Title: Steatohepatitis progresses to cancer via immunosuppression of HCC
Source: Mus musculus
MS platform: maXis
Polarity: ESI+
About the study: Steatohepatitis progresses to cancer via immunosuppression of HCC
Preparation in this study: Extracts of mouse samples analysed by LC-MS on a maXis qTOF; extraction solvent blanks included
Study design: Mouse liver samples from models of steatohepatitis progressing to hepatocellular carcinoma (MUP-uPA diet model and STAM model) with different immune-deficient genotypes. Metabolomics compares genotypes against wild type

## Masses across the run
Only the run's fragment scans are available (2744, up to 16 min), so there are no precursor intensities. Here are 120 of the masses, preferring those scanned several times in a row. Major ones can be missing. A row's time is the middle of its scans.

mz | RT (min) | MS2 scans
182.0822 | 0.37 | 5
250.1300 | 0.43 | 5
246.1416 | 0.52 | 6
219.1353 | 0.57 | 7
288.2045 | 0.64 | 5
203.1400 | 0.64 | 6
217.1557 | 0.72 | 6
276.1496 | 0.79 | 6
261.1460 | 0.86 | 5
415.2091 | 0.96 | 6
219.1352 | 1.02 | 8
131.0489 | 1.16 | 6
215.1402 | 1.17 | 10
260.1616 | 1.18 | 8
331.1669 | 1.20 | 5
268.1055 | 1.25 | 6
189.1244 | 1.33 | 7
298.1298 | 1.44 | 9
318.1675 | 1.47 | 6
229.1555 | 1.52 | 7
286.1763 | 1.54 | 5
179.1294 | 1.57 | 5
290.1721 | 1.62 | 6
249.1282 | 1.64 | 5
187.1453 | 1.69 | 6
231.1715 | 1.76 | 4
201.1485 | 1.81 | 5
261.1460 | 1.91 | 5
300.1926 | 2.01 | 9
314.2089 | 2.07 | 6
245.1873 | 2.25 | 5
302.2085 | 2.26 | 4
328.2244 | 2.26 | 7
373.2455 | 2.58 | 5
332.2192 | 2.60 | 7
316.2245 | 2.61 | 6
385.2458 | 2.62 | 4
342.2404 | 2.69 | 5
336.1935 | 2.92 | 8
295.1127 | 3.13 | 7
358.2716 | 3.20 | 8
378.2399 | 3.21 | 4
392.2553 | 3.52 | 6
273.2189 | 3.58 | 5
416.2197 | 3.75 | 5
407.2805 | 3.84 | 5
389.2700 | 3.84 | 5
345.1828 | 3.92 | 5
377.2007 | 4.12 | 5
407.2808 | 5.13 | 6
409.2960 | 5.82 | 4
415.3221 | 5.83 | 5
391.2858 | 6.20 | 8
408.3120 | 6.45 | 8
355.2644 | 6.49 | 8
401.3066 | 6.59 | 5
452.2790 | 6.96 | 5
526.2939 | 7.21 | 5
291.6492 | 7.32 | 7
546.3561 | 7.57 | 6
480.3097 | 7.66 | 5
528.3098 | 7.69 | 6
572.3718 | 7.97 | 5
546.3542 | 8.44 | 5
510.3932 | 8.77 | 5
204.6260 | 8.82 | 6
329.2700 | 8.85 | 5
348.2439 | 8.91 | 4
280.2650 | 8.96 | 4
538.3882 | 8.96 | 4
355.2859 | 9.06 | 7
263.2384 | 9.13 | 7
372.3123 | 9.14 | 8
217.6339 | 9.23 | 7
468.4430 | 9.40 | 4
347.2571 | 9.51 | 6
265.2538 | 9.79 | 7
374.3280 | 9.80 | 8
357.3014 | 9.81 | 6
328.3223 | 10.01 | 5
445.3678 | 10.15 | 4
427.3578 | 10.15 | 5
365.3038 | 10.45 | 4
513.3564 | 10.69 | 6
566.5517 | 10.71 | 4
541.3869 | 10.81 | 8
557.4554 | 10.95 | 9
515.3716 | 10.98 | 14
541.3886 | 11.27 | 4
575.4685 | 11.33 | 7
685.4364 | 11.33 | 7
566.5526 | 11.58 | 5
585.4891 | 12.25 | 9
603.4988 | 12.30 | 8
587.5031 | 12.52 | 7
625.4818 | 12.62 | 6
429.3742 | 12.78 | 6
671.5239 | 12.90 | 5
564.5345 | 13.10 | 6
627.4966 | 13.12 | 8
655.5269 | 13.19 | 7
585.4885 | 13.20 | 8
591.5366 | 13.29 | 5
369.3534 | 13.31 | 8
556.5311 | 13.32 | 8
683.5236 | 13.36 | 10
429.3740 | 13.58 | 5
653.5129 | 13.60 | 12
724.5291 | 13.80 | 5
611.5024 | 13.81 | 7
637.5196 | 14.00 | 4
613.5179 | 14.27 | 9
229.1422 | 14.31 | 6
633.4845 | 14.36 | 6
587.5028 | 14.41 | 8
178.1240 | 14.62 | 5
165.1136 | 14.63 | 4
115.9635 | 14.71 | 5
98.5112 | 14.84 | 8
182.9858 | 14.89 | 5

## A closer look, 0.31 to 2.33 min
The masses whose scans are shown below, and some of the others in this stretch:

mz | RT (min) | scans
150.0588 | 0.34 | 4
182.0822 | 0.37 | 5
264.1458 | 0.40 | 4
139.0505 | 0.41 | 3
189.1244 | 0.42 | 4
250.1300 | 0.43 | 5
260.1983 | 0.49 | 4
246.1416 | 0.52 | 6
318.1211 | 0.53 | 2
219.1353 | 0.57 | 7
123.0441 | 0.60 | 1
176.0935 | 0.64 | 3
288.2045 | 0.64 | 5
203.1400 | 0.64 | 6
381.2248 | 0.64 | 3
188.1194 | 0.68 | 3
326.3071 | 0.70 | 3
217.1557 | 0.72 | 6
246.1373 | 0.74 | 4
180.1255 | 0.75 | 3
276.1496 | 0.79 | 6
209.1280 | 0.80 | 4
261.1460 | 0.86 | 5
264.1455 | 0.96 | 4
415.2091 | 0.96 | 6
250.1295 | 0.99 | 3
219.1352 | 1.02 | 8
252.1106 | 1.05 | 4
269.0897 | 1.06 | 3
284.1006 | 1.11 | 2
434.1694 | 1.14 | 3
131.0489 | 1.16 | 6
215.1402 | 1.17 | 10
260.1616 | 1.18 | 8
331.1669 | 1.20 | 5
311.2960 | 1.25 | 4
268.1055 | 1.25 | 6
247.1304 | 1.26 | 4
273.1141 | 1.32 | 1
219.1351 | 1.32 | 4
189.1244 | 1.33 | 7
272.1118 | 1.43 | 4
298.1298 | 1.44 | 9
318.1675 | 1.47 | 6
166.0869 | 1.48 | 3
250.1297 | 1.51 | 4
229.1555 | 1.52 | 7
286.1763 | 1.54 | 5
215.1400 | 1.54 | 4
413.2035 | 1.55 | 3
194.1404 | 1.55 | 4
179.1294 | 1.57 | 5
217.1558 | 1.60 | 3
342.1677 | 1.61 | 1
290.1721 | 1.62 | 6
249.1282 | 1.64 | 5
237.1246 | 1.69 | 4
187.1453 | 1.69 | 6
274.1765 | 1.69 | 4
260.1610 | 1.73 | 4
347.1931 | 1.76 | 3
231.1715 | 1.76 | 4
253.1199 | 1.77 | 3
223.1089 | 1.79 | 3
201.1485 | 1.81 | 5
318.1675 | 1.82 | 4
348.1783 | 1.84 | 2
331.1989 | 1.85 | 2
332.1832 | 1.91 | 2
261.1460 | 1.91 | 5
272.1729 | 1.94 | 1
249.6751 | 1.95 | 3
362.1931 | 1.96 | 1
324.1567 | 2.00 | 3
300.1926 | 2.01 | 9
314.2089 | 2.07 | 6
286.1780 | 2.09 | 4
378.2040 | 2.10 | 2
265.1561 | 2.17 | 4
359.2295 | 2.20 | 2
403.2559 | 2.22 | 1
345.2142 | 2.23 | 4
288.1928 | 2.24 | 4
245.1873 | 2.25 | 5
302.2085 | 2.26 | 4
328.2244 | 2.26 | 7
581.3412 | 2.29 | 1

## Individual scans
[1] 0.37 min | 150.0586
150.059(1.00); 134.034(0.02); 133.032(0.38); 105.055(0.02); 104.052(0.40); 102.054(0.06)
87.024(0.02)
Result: The ion is C5H12NO2S+. Class: Carboxylic acids and derivatives.
Annotated peaks:
  150.059 precursor
  133.032 C5H9O2S+
  104.052 C4H10NS+

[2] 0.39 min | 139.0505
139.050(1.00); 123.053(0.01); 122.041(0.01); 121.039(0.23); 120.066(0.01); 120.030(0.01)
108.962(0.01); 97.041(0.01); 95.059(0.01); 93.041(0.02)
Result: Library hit: Urocanic acid; C6H6N2O2; [M+H]+; O=C(O)C=Cc1c[nH]cn1. Belongs to Organoheterocyclic compounds > Azoles.
Annotated peaks:
  139.050 precursor
  121.039 C6H5N2O+

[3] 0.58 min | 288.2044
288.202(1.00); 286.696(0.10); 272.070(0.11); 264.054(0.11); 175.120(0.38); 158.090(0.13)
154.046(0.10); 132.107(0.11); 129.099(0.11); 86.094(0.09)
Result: [M+H]+ of C12H25N5O3; a weak lead is isoleucylarginine, CCC(C)C(N)C(=O)NC(CCCN=C(N)N)C(=O)O or something close to it.

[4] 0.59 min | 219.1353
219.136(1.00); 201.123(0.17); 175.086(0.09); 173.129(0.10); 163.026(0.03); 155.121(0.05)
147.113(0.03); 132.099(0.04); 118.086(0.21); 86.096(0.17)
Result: Neutral losses: H2O to 201.123, CH2O2 to 173.129. Ranked ion formulas (unconfirmed): C9H19N2O4+ 0.81. Top candidate: [M+H]+ of C9H18N2O4. If C9H19N2O4+: fragments: 201.123 C9H17N2O3+, 173.129 C8H17N2O2+, 147.113 C6H15N2O2+, 118.086 C5H12NO2+, 86.096 C5H12N+. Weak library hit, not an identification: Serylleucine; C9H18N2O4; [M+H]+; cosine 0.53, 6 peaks.

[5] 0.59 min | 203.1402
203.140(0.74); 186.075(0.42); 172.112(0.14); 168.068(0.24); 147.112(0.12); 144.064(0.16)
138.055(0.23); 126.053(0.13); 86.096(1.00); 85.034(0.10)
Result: The ion is C9H19N2O3+.

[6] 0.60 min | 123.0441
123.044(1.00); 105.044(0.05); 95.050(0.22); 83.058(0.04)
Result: The ion is C7H7O2+. Possibly formed in the source.
Annotated peaks:
  123.044 precursor
  95.050 C6H7O+

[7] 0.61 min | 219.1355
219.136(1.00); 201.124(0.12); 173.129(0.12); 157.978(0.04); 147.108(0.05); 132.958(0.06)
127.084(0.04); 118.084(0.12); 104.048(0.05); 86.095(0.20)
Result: Best ion formula, uncertain: C9H19N2O4+.

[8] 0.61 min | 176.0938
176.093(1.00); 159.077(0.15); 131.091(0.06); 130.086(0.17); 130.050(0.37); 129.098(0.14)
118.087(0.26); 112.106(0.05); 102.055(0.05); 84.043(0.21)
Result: Tentatively Poly(gamma-ethyl L-glutamate), CCOC(=O)CCC(N)C(=O)O (C7H13NO4, [M+H]+). Class: Carboxylic acids and derivatives. This scan alone may not settle the call.
Possible structures for C7H13NO4 [M+H]+ (probability):
  Poly(gamma-ethyl L-glutamate), CCOC(=O)CCC(N)C(=O)O: 60%
  not listed: 40%
Annotated peaks:
  176.093 precursor
  130.086 C6H12NO2+
  130.050 C5H8NO3+
  118.087 C5H12NO2+
  102.055 C4H8NO2+

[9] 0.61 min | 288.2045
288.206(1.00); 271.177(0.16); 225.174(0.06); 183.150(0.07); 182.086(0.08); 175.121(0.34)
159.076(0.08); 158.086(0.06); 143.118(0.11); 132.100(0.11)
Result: Neutral losses: NH3 to 271.177. Formula: undetermined. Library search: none.

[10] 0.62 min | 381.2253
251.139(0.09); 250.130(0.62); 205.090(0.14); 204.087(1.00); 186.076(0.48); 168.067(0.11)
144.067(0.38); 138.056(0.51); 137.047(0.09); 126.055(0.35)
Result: Fragments with one fitting formula: 138.056 C7H8NO2+. Formula: undetermined. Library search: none.

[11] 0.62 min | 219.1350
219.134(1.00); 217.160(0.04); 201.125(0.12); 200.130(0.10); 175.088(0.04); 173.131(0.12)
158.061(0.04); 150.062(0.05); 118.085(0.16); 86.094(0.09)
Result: Likely formula C9H18N2O4 ([M+H]+, ion C9H19N2O4+).

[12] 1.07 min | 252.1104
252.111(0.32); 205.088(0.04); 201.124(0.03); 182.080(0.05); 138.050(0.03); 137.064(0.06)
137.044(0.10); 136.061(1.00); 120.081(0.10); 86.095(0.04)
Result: Likely formula C10H13N5O3 ([M+H]+, ion C10H14N5O3+).
Annotated peaks:
  252.111 precursor
  136.061 C5H6N5+
  120.081 C8H10N+

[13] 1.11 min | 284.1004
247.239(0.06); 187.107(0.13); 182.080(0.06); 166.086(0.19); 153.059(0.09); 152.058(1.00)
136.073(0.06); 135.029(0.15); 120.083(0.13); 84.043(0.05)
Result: Likely formula C10H13N5O5 ([M+H]+, ion C10H14N5O5+).
Possible structures for C10H13N5O5 [M+H]+ (probability):
  Crotonoside, Nc1nc(O)nc2c1ncn2C1OC(CO)C(O)C1O: 9%
  Guanosine, Nc1nc2c(ncn2C2OC(CO)C(O)C2O)c(=O)[nH]1: 4%
  not listed: 87%
Annotated peaks:
  135.029 C4H7O5+
  84.043 C4H6NO+

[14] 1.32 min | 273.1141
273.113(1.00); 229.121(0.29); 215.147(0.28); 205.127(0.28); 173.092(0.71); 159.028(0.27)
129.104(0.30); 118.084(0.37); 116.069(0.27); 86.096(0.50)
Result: Formula: undetermined. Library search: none.

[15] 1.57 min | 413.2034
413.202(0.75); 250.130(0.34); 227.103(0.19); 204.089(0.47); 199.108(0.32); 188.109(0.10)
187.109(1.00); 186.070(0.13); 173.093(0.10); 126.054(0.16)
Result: Likely formula C18H28N4O7 ([M+H]+, ion C18H29N4O7+).
Possible structures for C18H28N4O7 [M+H]+ (probability):
  CC(NC(=O)C1CCCN1C(=O)C(CCC(=O)O)NC(=O)C1CCCN1)C(=O)O (in silico): 16%
  not listed: 84%
Annotated peaks:
  413.202 precursor
  250.130 C13H18N2O3+•
  227.103 C10H15N2O4+
  204.089 C11H12N2O2+•
  199.108 C9H15N2O3+
  187.109 C11H13N3+•
  173.093 C7H13N2O3+
  126.054 C4H6N4O+•

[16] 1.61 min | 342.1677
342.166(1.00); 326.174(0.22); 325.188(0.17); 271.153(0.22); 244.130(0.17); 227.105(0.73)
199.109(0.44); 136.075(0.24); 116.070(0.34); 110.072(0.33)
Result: Likely formula C15H23N3O6 ([M+H]+, ion C15H24N3O6+).
Possible structures for C15H23N3O6 [M+H]+ (probability):
  Pro-Glu-Pro, O=C(O)CCC(NC(=O)C1CCCN1)C(=O)N1CCCC1C(=O)O: 24%
  not listed: 76%
Annotated peaks:
  342.166 precursor
  271.153 C14H23O5+
  227.105 C13H13N3O+•
  199.109 C9H15N2O3+
  136.075 C8H10NO+
  116.070 C5H10NO2+
  110.072 C5H8N3+

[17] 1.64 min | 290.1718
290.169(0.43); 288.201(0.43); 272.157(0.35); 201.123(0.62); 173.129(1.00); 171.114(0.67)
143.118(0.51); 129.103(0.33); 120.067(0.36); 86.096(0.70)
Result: Likely formula C12H23N3O5 ([M+H]+, ion C12H24N3O5+).
Annotated peaks:
  290.169 precursor
  201.123 C9H17N2O3+
  173.129 C8H17N2O2+
  171.114 C8H15N2O2+
  143.118 C7H15N2O+
  129.103 C6H13N2O+
  86.096 C5H12N+

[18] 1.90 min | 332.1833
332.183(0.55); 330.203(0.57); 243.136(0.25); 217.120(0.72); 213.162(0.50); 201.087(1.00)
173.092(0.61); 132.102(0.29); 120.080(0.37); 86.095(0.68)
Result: Likely formula C14H25N3O6 ([M+H]+, ion C14H26N3O6+).
Possible structures for C14H25N3O6 [M+H]+ (probability):
  Glu-Ala-Leu, CC(C)CC(NC(=O)C(C)NC(=O)C(N)CCC(=O)O)C(=O)O: 7%
  Glu-Ala-Ile, CCC(C)C(NC(=O)C(C)NC(=O)C(N)CCC(=O)O)C(=O)O: 4%
  not listed: 89%
Annotated peaks:
  332.183 precursor
  243.136 C14H17N3O+•
  217.120 C12H15N3O+•
  201.087 C8H13N2O4+
  173.092 C7H13N2O3+
  132.102 C6H14NO2+
  120.080 C8H10N+
  86.095 C5H12N+

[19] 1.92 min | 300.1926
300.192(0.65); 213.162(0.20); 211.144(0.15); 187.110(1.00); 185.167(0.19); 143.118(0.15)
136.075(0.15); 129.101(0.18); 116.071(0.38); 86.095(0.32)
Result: Likely formula C14H25N3O4 ([M+H]+, ion C14H26N3O4+).
Possible structures for C14H25N3O4 [M+H]+ (probability):
  Ile-Pro-Ala, CCC(C)C(N)C(=O)N1CCCC1C(=O)NC(C)C(=O)O: 14%
  Leu-Pro-Ala, CC(C)CC(N)C(=O)N1CCCC1C(=O)NC(C)C(=O)O: 10%
  not listed: 76%
Annotated peaks:
  300.192 precursor
  211.144 C11H19N2O2+
  187.110 C11H13N3+•
  143.118 C7H15N2O+
  136.075 C8H10NO+
  116.071 C5H10NO2+

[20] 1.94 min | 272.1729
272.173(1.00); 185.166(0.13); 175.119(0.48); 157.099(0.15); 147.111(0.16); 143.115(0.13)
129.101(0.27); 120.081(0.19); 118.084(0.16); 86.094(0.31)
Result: Best ion formula, uncertain: C11H22N5O3+.
Annotated peaks:
  272.173 precursor
  185.166 C10H21N2O+
  175.119 C6H15N4O2+
  129.101 C6H13N2O+
  120.081 C8H10N+

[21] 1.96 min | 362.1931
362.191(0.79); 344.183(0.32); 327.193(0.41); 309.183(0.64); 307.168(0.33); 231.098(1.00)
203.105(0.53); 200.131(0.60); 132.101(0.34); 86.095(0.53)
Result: Likely formula C15H27N3O7 ([M+H]+, ion C15H28N3O7+).
Annotated peaks:
  362.191 precursor
  344.183 C15H26N3O6+
  231.098 C9H15N2O5+
  200.131 C13H16N2+•
  132.101 C6H14NO2+
  86.095 C5H12N+

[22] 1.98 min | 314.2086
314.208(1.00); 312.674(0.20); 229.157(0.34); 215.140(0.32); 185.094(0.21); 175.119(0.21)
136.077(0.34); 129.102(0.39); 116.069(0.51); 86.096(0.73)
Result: The ion is C15H28N3O4+.
Annotated peaks:
  314.208 precursor
  229.157 C14H19N3+•
  215.140 C10H19N2O3+
  129.102 C6H13N2O+
  116.069 C5H10NO2+
  86.096 C5H12N+

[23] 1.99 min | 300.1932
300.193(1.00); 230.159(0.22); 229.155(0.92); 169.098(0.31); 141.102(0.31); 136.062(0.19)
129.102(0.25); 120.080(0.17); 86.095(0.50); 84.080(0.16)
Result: Likely formula C14H25N3O4 ([M+H]+, ion C14H26N3O4+).
Possible structures for C14H25N3O4 [M+H]+ (probability):
  Ala-Pro-Ile, CCC(C)C(NC(=O)C1CCCN1C(=O)C(C)N)C(=O)O: 14%
  Ala-Pro-Leu, CC(C)CC(NC(=O)C1CCCN1C(=O)C(C)N)C(=O)O: 7%
  not listed: 79%
Annotated peaks:
  300.193 precursor
  229.155 C11H21N2O3+
  169.098 C8H13N2O2+
  141.102 C7H13N2O+
  136.062 C7H8N2O+•
  129.102 C6H13N2O+
  120.080 C8H10N+
  84.080 C5H10N+

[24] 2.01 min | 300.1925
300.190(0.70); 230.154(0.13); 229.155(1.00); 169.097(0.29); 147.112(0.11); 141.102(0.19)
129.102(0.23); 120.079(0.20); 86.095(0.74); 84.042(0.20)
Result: Likely formula C14H25N3O4 ([M+H]+, ion C14H26N3O4+).
Possible structures for C14H25N3O4 [M+H]+ (probability):
  Ala-Pro-Ile, CCC(C)C(NC(=O)C1CCCN1C(=O)C(C)N)C(=O)O: 14%
  Ala-Pro-Leu, CC(C)CC(NC(=O)C1CCCN1C(=O)C(C)N)C(=O)O: 7%
  not listed: 79%
Annotated peaks:
  300.190 precursor
  229.155 C11H21N2O3+
  169.097 C8H13N2O2+
  147.112 C6H15N2O2+
  141.102 C7H13N2O+
  129.102 C6H13N2O+

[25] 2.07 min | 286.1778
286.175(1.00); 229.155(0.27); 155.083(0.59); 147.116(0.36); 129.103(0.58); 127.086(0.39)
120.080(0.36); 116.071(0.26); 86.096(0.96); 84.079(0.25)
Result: Likely formula C13H23N3O4 ([M+H]+, ion C13H24N3O4+).
Annotated peaks:
  286.175 precursor
  229.155 C11H21N2O3+
  147.116 C11H15+
  129.103 C6H13N2O+
  127.086 C6H11N2O+
  120.080 C8H10N+
  116.071 C5H10NO2+
  86.096 C5H12N+

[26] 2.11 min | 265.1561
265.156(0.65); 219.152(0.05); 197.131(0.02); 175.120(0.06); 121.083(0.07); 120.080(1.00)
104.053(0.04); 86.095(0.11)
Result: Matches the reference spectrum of Phenylalanylvaline. Formula C14H20N2O3, ion [M+H]+, structure CC(C)C(NC(=O)C(N)Cc1ccccc1)C(=O)O.
Annotated peaks:
  265.156 precursor
  120.080 C8H10N+ phenylalanine immonium
  86.095 C5H12N+

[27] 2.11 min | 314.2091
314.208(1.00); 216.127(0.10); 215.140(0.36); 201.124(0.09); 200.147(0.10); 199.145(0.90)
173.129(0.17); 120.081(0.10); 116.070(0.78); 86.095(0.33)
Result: Likely formula C15H27N3O4 ([M+H]+, ion C15H28N3O4+).
Annotated peaks:
  314.208 precursor
  216.127 C13H16N2O+•
  215.140 C10H19N2O3+
  201.124 C9H17N2O3+
  199.145 C10H19N2O2+
  173.129 C8H17N2O2+
  120.081 C8H10N+
  116.070 C5H10NO2+

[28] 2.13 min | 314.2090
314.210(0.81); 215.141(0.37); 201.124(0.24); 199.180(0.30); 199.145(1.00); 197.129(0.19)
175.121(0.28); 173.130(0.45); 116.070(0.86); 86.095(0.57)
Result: Likely formula C15H27N3O4 ([M+H]+, ion C15H28N3O4+).
Annotated peaks:
  314.210 precursor
  215.141 C13H17N3+•
  201.124 C9H17N2O3+
  199.180 C11H23N2O+
  199.145 C10H19N2O2+
  197.129 C10H17N2O2+
  173.130 C8H17N2O2+
  116.070 C5H10NO2+

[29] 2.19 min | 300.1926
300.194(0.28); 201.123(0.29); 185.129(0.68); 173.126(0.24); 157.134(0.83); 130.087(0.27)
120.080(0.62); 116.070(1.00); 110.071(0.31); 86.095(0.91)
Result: Likely formula C14H25N3O4 ([M+H]+, ion C14H26N3O4+).
Annotated peaks:
  300.194 precursor
  201.123 C9H17N2O3+
  185.129 C9H17N2O2+
  157.134 C8H17N2O+
  130.087 C6H12NO2+
  120.080 C8H10N+
  116.070 C5H10NO2+
  110.071 C5H8N3+

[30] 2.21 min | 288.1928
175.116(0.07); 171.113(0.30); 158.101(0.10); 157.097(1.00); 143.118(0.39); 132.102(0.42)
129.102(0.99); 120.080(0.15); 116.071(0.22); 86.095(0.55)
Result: Likely formula C13H25N3O4 ([M+H]+, ion C13H26N3O4+). Class: Carboxylic acids and derivatives.
Possible structures for C13H25N3O4 [M+H]+ (probability):
  Gly-Val-Leu, CC(C)CC(NC(=O)C(NC(=O)CN)C(C)C)C(=O)O: 16%
  Gly-Leu-Val, CC(C)CC(NC(=O)CN)C(=O)NC(C(=O)O)C(C)C: 11%
  Gly-Val-Ile, CCC(C)C(NC(=O)C(NC(=O)CN)C(C)C)C(=O)O: 9%
  Gly-Ile-Val, CCC(C)C(NC(=O)CN)C(=O)NC(C(=O)O)C(C)C: 7%
  not listed: 57%
Annotated peaks:
  171.113 C8H15N2O2+
  157.097 C7H13N2O2+
  143.118 C7H15N2O+
  132.102 C6H14NO2+
  129.102 C6H13N2O+
  120.080 C8H10N+
  116.071 C5H10NO2+

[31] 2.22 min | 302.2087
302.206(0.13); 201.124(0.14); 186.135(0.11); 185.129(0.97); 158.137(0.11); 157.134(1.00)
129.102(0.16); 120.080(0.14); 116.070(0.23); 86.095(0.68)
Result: Likely formula C14H27N3O4 ([M+H]+, ion C14H28N3O4+).
Possible structures for C14H27N3O4 [M+H]+ (probability):
  Ala-Ile-Val, CCC(C)C(NC(=O)C(C)N)C(=O)NC(C(=O)O)C(C)C: 6%
  Ala-Leu-Val, CC(C)CC(NC(=O)C(C)N)C(=O)NC(C(=O)O)C(C)C: 4%
  not listed: 90%
Annotated peaks:
  302.206 precursor
  201.124 C9H17N2O3+
  185.129 C9H17N2O2+
  157.134 C8H17N2O+
  129.102 C6H13N2O+
  120.080 C8H10N+
  116.070 C5H10NO2+
  86.095 C5H12N+

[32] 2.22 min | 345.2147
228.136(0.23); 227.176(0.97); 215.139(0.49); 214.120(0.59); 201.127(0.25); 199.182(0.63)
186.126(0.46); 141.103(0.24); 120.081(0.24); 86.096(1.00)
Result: Likely formula C15H28N4O5 ([M+H]+, ion C15H29N4O5+).
Possible structures for C15H28N4O5 [M+H]+ (probability):
  Asn-Val-Ile, CCC(C)C(NC(=O)C(NC(=O)C(N)CC(N)=O)C(C)C)C(=O)O: 7%
  Asn-Val-Leu, CC(C)CC(NC(=O)C(NC(=O)C(N)CC(N)=O)C(C)C)C(=O)O: 5%
  Asn-Ile-Val, CCC(C)C(NC(=O)C(N)CC(N)=O)C(=O)NC(C(=O)O)C(C)C: 3%
  not listed: 85%
Annotated peaks:
  227.176 C12H23N2O2+
  215.139 C10H19N2O3+
  141.103 C7H13N2O+
  120.081 C8H10N+
  86.096 C5H12N+

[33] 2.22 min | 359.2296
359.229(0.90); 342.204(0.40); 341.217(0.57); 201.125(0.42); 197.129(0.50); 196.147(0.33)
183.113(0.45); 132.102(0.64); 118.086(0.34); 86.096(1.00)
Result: Likely formula C16H30N4O5 ([M+H]+, ion C16H31N4O5+).
Annotated peaks:
  359.229 precursor
  342.204 C16H28N3O5+
  341.217 C16H29N4O4+
  197.129 C10H17N2O2+
  183.113 C9H15N2O2+
  132.102 C6H14NO2+
  118.086 C5H12NO2+
  86.096 C5H12N+

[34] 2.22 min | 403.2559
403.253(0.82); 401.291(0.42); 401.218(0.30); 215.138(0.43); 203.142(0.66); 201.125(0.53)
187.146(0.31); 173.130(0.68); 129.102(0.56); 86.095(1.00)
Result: Likely formula C18H34N4O6 ([M+H]+, ion C18H35N4O6+). This scan alone may not settle the call.
Annotated peaks:
  403.253 precursor
  215.138 C10H19N2O3+
  203.142 C14H19O+
  201.125 C12H15N3+•
  173.130 C8H17N2O2+
  129.102 C6H13N2O+

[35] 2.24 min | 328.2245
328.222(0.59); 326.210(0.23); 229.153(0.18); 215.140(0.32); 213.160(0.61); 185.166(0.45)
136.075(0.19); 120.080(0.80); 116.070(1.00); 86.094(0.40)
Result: Likely formula C16H29N3O4 ([M+H]+, ion C16H30N3O4+).
Possible structures for C16H29N3O4 [M+H]+ (probability):
  Val-Leu-Pro, CC(C)CC(NC(=O)C(N)C(C)C)C(=O)N1CCCC1C(=O)O: 4%
  Leu-Val-Pro, CC(C)CC(N)C(=O)NC(C(=O)N1CCCC1C(=O)O)C(C)C: 4%
  Val-Ile-Pro, CCC(C)C(NC(=O)C(N)C(C)C)C(=O)N1CCCC1C(=O)O: 3%
  Ile-Val-Pro, CCC(C)C(N)C(=O)NC(C(=O)N1CCCC1C(=O)O)C(C)C: 3%
  not listed: 86%
Annotated peaks:
  328.222 precursor
  229.153 C11H21N2O3+
  215.140 C10H19N2O3+
  213.160 C11H21N2O2+
  136.075 C8H10NO+
  120.080 C8H10N+
  116.070 C5H10NO2+

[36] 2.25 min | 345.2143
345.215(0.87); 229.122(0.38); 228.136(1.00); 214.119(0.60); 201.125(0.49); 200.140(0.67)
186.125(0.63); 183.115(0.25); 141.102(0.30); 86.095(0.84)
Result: Likely formula C15H28N4O5 ([M+H]+, ion C15H29N4O5+).
Annotated peaks:
  345.215 precursor
  229.122 C13H15N3O+•
  214.119 C9H16N3O3+
  201.125 C12H15N3+•
  141.102 C7H13N2O+

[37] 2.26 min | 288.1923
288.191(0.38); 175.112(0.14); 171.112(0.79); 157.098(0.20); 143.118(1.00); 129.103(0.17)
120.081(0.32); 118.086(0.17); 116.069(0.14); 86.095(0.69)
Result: Likely formula C13H25N3O4 ([M+H]+, ion C13H26N3O4+).
Possible structures for C13H25N3O4 [M+H]+ (probability):
  Gly-Ile-Val, CCC(C)C(NC(=O)CN)C(=O)NC(C(=O)O)C(C)C: 17%
  Gly-Leu-Val, CC(C)CC(NC(=O)CN)C(=O)NC(C(=O)O)C(C)C: 9%
  Gly-Val-Ile, CCC(C)C(NC(=O)C(NC(=O)CN)C(C)C)C(=O)O: 3%
  not listed: 71%
Annotated peaks:
  288.191 precursor
  175.112 C12H15O+
  171.112 C8H15N2O2+
  157.098 C7H13N2O2+
  143.118 C7H15N2O+
  129.103 C6H13N2O+
  120.081 C8H10N+
  118.086 C5H12NO2+

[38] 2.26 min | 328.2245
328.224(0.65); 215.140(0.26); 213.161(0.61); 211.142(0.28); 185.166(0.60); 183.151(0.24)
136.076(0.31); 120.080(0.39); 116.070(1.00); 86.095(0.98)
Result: Likely formula C16H29N3O4 ([M+H]+, ion C16H30N3O4+).
Possible structures for C16H29N3O4 [M+H]+ (probability):
  Val-Leu-Pro, CC(C)CC(NC(=O)C(N)C(C)C)C(=O)N1CCCC1C(=O)O: 4%
  Leu-Val-Pro, CC(C)CC(N)C(=O)NC(C(=O)N1CCCC1C(=O)O)C(C)C: 4%
  Val-Ile-Pro, CCC(C)C(NC(=O)C(N)C(C)C)C(=O)N1CCCC1C(=O)O: 3%
  Ile-Val-Pro, CCC(C)C(N)C(=O)NC(C(=O)N1CCCC1C(=O)O)C(C)C: 3%
  not listed: 86%
Annotated peaks:
  328.224 precursor
  215.140 C10H19N2O3+
  213.161 C11H21N2O2+
  185.166 C10H21N2O+
  136.076 C8H10NO+
  120.080 C8H10N+
  116.070 C5H10NO2+
  86.095 C5H12N+

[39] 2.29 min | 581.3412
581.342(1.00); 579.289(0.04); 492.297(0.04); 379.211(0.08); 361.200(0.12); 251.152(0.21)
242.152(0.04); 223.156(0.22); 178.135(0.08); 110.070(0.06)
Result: Likely formula C26H44N8O7 ([M+H]+, ion C26H45N8O7+).
Annotated peaks:
  581.342 precursor
  223.156 C11H19N4O+
  178.135 C10H16N3+
  110.070 C5H8N3+

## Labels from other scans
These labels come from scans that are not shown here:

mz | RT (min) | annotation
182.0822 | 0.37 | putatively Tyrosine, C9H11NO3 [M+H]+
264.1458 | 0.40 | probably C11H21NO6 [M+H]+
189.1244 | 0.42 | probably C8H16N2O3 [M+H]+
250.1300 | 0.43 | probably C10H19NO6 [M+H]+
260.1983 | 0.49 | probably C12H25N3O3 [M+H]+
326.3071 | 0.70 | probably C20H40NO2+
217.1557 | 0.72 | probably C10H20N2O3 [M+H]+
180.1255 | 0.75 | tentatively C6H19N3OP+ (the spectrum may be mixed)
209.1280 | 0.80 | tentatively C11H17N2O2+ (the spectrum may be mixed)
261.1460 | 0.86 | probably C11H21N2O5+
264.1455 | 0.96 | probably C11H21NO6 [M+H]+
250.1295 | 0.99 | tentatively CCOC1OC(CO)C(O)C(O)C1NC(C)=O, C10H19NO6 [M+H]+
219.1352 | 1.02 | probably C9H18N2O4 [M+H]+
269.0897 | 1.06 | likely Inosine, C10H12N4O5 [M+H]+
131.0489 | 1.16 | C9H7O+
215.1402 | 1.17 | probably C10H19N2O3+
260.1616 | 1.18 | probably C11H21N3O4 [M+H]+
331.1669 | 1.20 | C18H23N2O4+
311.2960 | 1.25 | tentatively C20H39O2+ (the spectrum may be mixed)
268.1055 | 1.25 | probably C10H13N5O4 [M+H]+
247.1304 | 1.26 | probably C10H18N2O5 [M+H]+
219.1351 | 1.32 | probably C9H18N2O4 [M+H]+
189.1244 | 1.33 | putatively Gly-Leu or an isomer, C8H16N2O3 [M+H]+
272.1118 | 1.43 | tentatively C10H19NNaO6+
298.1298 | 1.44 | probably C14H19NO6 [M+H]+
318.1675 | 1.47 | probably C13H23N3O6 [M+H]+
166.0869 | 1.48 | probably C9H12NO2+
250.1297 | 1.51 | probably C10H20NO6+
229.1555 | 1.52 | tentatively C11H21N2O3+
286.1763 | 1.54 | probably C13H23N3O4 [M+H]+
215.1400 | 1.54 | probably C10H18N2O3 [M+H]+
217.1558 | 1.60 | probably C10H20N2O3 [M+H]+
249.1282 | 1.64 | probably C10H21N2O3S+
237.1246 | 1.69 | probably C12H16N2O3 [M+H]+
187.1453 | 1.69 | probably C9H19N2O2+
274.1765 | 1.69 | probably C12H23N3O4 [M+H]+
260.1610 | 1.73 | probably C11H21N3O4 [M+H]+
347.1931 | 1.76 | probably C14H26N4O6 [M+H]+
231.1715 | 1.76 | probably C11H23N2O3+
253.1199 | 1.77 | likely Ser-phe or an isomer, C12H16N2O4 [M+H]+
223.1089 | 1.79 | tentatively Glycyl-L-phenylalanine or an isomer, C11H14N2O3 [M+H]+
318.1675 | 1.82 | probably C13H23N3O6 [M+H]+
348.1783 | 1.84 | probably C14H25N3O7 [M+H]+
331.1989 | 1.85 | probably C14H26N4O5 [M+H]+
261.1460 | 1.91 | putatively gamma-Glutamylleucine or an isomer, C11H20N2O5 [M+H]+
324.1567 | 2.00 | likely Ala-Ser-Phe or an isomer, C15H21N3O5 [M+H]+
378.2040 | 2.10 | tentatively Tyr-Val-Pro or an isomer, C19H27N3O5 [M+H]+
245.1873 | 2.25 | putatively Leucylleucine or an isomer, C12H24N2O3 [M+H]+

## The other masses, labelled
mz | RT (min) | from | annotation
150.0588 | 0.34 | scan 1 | C5H12NO2S+
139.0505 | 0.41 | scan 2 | putatively Urocanic acid, C6H6N2O2 [M+H]+
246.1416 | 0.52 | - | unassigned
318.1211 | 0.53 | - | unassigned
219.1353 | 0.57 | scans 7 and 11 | probably C9H18N2O4 [M+H]+
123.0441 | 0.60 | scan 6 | C7H7O2+
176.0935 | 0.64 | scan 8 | tentatively Poly(gamma-ethyl L-glutamate), C7H13NO4 [M+H]+
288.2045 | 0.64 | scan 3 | tentatively isoleucylarginine or an isomer, C12H25N5O3 [M+H]+
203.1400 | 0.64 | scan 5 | probably C9H19N2O3+
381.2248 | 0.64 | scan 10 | unassigned
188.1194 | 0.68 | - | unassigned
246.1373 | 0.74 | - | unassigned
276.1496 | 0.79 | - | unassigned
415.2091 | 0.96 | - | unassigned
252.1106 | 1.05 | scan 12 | probably C10H13N5O3 [M+H]+
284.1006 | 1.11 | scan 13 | probably C10H13N5O5 [M+H]+
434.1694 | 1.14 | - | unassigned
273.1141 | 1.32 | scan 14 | unassigned
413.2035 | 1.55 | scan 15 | probably C18H28N4O7 [M+H]+
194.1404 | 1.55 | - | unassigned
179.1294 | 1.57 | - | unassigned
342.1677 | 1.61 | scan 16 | probably C15H23N3O6 [M+H]+
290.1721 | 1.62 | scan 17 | probably C12H23N3O5 [M+H]+
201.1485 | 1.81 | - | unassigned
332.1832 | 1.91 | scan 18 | probably C14H25N3O6 [M+H]+
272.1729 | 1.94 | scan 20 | tentatively C11H22N5O3+
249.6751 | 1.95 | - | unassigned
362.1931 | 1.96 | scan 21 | probably C15H27N3O7 [M+H]+
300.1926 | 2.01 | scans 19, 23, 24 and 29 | probably C14H25N3O4 [M+H]+
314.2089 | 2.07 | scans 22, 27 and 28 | probably C15H27N3O4 [M+H]+
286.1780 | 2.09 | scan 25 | probably C13H23N3O4 [M+H]+
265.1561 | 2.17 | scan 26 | putatively Phenylalanylvaline, C14H20N2O3 [M+H]+
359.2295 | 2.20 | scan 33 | probably C16H30N4O5 [M+H]+
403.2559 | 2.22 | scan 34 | probably C18H34N4O6 [M+H]+
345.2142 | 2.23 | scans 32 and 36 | probably C15H28N4O5 [M+H]+
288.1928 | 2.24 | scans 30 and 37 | probably C13H25N3O4 [M+H]+
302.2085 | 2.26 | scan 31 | probably C14H27N3O4 [M+H]+
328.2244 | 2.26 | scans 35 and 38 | probably C16H29N3O4 [M+H]+
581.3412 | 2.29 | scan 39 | probably C26H44N8O7 [M+H]+